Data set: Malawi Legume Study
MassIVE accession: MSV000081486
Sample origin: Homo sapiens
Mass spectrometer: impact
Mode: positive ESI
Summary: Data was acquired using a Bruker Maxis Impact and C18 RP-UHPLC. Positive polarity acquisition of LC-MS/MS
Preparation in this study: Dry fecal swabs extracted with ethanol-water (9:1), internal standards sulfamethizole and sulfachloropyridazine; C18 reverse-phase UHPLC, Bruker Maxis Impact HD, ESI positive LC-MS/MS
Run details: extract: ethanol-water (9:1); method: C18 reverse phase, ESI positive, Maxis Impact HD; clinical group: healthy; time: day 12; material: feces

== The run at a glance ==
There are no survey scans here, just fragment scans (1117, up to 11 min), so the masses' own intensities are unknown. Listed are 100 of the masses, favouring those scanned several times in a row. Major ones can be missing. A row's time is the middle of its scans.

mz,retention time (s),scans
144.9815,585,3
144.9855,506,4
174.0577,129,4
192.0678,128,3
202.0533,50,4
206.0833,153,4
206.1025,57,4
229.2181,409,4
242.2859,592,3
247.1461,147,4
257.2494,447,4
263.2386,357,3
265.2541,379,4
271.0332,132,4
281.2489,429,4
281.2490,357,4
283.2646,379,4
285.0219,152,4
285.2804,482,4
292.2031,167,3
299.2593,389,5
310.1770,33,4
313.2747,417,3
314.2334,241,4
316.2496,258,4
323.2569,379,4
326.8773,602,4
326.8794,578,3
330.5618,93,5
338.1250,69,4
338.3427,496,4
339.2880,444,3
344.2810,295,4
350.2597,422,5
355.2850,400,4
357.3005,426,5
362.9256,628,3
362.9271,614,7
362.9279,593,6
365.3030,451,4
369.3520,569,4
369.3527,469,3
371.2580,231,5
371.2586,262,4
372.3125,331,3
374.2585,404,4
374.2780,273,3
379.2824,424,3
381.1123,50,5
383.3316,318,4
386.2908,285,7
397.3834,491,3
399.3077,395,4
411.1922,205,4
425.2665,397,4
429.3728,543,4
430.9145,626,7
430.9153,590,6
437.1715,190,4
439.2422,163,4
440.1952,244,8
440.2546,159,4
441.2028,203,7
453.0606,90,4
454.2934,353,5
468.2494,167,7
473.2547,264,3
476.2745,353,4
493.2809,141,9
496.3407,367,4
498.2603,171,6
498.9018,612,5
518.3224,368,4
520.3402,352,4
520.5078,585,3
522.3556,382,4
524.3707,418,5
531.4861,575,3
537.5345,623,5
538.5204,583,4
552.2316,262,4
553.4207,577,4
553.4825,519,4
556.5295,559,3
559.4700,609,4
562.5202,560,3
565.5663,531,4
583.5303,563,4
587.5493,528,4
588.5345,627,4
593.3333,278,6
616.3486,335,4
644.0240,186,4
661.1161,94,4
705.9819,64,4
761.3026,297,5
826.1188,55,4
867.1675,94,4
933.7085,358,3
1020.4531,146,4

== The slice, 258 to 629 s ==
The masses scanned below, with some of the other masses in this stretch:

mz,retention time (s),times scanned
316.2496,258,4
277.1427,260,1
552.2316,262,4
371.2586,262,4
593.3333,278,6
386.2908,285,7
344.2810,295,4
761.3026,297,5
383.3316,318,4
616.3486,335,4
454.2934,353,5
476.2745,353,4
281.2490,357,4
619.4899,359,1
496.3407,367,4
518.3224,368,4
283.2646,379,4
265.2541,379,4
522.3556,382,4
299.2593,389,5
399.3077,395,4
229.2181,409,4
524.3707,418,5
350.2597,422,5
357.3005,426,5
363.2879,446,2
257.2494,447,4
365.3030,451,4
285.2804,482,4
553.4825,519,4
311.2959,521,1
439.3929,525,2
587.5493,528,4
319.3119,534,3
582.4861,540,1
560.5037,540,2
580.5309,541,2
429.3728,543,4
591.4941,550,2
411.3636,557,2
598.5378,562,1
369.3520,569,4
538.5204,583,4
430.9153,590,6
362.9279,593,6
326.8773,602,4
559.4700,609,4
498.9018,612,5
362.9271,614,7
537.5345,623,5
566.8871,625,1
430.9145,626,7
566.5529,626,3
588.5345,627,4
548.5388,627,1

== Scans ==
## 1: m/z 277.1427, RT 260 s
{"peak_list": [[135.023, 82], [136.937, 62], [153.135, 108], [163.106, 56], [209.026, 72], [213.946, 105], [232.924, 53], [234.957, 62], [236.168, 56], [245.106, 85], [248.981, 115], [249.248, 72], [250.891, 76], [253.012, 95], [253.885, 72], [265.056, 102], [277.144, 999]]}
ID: Tentative composition C14H22NaO4+. Another ion of the same compound would help confirm this.

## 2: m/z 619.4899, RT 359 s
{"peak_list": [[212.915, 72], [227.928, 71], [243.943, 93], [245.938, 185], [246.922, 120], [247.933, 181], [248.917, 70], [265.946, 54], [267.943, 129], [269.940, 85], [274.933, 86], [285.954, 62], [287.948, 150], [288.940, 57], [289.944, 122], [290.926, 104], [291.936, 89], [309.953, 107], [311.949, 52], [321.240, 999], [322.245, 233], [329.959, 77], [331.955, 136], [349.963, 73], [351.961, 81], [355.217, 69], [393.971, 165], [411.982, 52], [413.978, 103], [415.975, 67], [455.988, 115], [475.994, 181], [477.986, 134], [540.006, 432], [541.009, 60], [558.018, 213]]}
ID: Tentative composition C36H68NaO6+. A better scan would help confirm this. Much of the strong signal is not assigned to this ion.

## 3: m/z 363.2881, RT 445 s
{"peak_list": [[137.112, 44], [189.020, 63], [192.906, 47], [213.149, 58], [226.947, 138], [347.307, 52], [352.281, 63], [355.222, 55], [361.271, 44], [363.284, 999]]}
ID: Ion formula C21H40NaO3+; adduct and structure open. Another ion of the same compound would help confirm this.

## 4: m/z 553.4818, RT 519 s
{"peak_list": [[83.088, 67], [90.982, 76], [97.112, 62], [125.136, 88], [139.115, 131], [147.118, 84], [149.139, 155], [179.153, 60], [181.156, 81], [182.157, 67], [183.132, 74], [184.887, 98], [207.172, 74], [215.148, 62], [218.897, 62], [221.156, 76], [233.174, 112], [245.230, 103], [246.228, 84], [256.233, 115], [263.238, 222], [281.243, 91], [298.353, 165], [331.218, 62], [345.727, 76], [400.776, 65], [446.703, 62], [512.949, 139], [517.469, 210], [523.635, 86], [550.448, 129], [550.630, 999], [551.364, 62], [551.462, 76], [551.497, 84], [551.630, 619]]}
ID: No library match. No formula scored well.

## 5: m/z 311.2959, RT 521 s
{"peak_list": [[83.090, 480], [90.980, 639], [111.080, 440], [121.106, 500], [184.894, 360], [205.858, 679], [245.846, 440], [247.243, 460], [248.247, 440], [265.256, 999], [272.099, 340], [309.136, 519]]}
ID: Tentative composition C20H39O2+. Much of the strong signal is not assigned to this ion.

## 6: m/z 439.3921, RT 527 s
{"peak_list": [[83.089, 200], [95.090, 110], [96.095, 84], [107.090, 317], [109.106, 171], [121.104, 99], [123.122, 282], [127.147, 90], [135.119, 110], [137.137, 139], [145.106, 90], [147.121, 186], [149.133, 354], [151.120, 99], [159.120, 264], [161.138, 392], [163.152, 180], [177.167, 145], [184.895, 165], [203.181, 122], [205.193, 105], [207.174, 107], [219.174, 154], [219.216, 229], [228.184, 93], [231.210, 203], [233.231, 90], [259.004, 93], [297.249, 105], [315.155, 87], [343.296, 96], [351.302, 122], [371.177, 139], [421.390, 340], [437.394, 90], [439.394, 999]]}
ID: Tentative composition C31H51O+. Much of the strong signal is not assigned to this ion.

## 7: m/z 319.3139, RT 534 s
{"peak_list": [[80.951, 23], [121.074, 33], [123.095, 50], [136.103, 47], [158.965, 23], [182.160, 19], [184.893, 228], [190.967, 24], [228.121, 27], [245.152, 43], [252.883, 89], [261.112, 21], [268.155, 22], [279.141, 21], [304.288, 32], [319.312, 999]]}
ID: Tentative composition C21H39N2+. A better scan would help confirm this.

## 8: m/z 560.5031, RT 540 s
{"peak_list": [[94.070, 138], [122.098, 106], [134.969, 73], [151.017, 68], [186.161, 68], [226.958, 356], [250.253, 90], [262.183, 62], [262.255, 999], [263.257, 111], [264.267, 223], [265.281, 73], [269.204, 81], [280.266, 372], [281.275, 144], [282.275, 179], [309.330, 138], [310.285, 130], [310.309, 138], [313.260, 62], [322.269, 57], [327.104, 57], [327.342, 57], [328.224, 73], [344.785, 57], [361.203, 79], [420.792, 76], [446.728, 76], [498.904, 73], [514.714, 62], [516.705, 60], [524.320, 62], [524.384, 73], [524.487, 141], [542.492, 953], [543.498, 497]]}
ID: A weak lead: Cer 36:4;O2, C36H65NO3, [M+H]+. A better scan would help confirm this. Estimated probability 0.69.
Fragment ions:
  250.253 C17H32N+
  262.255 C18H32N+
  264.267 C18H34N+
  310.309 C20H40NO+
  542.492 C36H64NO2+ loss of H2O

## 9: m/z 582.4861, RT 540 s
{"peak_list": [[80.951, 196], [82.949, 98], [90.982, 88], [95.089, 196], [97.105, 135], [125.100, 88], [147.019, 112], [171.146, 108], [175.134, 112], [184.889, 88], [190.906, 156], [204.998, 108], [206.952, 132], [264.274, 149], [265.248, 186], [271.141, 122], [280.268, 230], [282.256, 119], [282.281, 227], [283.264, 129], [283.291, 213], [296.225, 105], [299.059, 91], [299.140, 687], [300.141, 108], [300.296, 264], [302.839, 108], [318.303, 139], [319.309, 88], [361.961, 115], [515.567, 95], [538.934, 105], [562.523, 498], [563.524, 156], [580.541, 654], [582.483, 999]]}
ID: Comes out with scan 8, and the two masses fit one molecule, C36H65NO3, as [M+H]+ there and [M+Na]+ here. That would make the ion C36H65NNaO3+.

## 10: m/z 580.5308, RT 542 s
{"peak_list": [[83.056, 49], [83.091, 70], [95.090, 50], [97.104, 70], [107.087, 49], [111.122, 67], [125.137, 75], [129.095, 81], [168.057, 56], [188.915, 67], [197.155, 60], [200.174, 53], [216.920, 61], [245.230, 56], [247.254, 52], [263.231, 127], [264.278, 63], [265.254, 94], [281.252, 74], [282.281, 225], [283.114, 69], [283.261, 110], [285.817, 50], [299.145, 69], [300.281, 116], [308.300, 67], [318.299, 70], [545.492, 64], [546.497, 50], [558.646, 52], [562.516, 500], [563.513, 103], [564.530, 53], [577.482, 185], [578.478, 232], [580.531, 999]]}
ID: Tentative composition C36H70NO4+.

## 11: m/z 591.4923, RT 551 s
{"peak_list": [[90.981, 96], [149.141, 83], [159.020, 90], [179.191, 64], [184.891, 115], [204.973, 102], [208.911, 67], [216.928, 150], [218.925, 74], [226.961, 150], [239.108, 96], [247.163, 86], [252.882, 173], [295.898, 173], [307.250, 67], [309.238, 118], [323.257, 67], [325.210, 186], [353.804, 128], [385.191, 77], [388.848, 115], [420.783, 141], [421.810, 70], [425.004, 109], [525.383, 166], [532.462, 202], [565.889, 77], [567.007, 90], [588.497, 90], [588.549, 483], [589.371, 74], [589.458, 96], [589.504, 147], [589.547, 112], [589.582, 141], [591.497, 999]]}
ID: Tentative composition C35H68NaO5+. Another ion of the same compound would help confirm this. Much of the strong signal is not assigned to this ion.

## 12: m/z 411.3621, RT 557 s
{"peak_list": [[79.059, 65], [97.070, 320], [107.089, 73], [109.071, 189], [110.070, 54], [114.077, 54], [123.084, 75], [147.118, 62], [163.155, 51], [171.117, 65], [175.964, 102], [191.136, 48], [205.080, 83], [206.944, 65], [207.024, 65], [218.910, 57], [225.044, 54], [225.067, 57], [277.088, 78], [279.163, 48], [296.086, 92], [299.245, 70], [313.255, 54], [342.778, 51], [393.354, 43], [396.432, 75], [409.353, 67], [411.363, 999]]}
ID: Tentative composition C29H47O+. A better scan would help confirm this.

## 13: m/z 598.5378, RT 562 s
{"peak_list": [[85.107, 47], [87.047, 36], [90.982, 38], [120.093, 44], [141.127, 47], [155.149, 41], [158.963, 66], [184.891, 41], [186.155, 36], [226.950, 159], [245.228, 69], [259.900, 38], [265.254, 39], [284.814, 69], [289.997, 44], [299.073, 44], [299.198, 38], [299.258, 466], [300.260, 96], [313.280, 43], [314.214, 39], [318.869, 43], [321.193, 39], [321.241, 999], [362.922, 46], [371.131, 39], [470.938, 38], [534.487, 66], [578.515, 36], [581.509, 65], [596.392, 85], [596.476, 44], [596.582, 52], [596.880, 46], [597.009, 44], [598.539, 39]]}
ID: Tentative composition C36H72NO5+.
Fragment ions:
  141.127 C9H17O+
  245.228 C18H29+
  299.258 C18H35O3+
  321.241 C20H33O3+
  534.487 C34H64NO3+
  598.539 C36H72NO5+ (precursor)

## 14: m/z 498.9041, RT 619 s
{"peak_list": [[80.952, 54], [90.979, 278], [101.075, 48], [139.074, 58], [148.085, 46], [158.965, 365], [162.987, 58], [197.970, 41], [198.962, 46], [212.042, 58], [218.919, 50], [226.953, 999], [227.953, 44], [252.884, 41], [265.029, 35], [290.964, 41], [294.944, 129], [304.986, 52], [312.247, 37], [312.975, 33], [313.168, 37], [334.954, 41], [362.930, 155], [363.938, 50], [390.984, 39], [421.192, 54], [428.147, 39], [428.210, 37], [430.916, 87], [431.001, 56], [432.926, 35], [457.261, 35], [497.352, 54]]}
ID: Likely salt cluster ion. Estimated probability 0.80.

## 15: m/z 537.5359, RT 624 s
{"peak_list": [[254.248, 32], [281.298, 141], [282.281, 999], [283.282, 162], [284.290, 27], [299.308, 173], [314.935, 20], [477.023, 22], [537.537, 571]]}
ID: [M+H]+ of C34H68N2O2; a weak lead is N-[2-(hexadecanoylamino)ethyl]hexadecanamide, CCCCCCCCCCCCCCCC(=O)NCCNC(=O)CCCCCCCCCCCCCCC or something close to it. Estimated probability 0.59. Likely class: Fatty Acyls. A better scan would help confirm this.
Fragment ions:
  282.281 C18H36NO+
  299.308 C18H39N2O+
  537.537 C34H69N2O2+ (precursor)

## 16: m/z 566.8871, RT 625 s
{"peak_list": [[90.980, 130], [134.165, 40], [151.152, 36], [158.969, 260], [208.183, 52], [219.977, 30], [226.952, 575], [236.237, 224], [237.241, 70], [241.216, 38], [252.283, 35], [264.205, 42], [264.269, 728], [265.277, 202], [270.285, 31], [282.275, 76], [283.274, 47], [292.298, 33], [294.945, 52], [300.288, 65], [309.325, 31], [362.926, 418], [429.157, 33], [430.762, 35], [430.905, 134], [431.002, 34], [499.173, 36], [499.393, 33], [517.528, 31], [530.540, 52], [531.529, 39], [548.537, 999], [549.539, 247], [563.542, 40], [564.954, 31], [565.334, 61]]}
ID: Likely salt cluster ion. A better scan would help confirm this. Estimated probability 0.62.

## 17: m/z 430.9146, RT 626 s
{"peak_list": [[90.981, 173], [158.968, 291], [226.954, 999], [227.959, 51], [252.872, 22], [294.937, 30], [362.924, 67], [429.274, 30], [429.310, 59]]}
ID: Likely salt cluster ion. Estimated probability 0.80.

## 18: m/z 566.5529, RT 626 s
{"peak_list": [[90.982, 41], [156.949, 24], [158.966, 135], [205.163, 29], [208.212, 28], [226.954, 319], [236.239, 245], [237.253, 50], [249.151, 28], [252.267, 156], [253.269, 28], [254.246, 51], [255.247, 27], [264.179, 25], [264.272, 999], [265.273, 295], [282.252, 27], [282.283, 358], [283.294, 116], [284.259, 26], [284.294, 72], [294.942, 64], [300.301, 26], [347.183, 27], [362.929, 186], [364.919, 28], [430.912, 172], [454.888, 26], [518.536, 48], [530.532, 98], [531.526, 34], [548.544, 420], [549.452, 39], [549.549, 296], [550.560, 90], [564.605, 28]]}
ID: Probably Cer 36:1;O2, C36H71NO3, as [M+H]+. Much of the strong signal is not assigned to this ion.

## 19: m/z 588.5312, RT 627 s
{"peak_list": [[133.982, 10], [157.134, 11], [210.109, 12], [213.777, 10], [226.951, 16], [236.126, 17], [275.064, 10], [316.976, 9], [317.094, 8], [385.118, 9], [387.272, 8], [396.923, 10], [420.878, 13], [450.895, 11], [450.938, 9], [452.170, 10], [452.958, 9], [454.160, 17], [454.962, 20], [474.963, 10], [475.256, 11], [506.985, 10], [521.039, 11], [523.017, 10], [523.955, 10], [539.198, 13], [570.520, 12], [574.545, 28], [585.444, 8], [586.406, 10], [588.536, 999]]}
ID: Comes out with scan 18, and the two masses fit one molecule, C36H71NO3, as [M+H]+ there and [M+Na]+ here. Without that clue: Tentative composition C38H70NO3+. A better scan would help confirm this.

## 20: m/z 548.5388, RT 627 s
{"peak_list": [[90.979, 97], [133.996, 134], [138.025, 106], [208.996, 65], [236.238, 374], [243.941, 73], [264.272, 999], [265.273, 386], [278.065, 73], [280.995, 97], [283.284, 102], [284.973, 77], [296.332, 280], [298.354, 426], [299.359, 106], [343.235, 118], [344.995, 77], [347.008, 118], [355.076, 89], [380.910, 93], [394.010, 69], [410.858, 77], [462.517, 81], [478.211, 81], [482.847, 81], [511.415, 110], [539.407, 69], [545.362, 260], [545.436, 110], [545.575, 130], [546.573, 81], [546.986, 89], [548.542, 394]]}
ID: Ion formula C36H70NO2+; adduct and structure open. A better scan would help confirm this. Much of the strong signal is not assigned to this ion.

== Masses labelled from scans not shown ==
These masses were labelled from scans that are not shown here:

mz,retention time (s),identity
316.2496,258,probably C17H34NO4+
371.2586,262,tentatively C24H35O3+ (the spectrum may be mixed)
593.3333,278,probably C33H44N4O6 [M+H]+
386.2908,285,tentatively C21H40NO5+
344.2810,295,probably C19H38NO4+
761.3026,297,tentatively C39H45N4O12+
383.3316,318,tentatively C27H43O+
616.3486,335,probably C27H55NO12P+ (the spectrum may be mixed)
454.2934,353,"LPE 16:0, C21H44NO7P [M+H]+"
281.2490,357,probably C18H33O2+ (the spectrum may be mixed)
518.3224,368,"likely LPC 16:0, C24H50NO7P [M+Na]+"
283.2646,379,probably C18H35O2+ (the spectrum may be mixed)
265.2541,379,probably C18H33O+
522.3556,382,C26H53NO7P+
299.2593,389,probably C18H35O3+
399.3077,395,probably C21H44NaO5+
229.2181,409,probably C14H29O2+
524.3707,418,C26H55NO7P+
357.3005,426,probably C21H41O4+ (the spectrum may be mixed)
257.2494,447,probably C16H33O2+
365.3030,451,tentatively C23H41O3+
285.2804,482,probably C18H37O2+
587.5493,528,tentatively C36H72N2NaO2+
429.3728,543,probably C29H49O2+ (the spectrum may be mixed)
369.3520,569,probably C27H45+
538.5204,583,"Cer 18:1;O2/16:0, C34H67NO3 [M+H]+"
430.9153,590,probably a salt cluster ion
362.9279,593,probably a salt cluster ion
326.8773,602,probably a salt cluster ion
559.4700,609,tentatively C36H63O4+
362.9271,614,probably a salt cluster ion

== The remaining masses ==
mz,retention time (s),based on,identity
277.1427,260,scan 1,tentatively C14H22NaO4+
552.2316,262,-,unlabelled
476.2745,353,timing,probably [M+Na]+ of the molecule that gives 454.2934 (LPE 16:0)
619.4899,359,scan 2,tentatively C36H68NaO6+ (the spectrum may be mixed)
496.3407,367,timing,probably [M+H]+ of the molecule that gives 518.3224 (likely LPC 16:0)
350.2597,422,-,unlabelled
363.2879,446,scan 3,probably C21H40NaO3+
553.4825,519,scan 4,unlabelled
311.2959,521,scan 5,tentatively C20H39O2+ (the spectrum may be mixed)
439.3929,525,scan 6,tentatively C31H51O+ (the spectrum may be mixed)
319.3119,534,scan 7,tentatively C21H39N2+
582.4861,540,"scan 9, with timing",probably [M+Na]+ of the molecule that gives 560.5037 (tentatively Cer 36:4;O2)
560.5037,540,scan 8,"tentatively Cer 36:4;O2, C36H65NO3 [M+H]+"
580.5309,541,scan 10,tentatively C36H70NO4+
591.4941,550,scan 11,tentatively C35H68NaO5+ (the spectrum may be mixed)
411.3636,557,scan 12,tentatively C29H47O+
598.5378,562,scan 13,tentatively C36H72NO5+
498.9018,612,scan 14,probably a salt cluster ion
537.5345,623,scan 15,"tentatively N-[2-(hexadecanoylamino)ethyl]hexadecanamide or an isomer, C34H68N2O2 [M+H]+, usually a lab contaminant"
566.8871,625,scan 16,probably a salt cluster ion
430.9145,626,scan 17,probably a salt cluster ion
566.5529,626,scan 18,"likely Cer 36:1;O2, C36H71NO3 [M+H]+ (the spectrum may be mixed)"
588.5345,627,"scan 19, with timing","tentatively C38H70NO3+, though it may just be [M+Na]+ of the molecule that gives 566.5529 (likely Cer 36:1;O2)"
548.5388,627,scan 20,probably C36H70NO2+ (the spectrum may be mixed)

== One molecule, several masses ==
- At 353 s, 2 masses probably come from one molecule, LPE 16:0 (C21H44NO7P): 454.2934 [M+H]+ and 476.2745 [M+Na]+.
- At 368 s, 2 masses probably come from one molecule, likely LPC 16:0 (C24H50NO7P): 518.3224 [M+Na]+ and 496.3407 [M+H]+.
- At 540 s, 2 masses probably come from one molecule, tentatively Cer 36:4;O2 (C36H65NO3): 560.5037 [M+H]+ and 582.4861 [M+Na]+.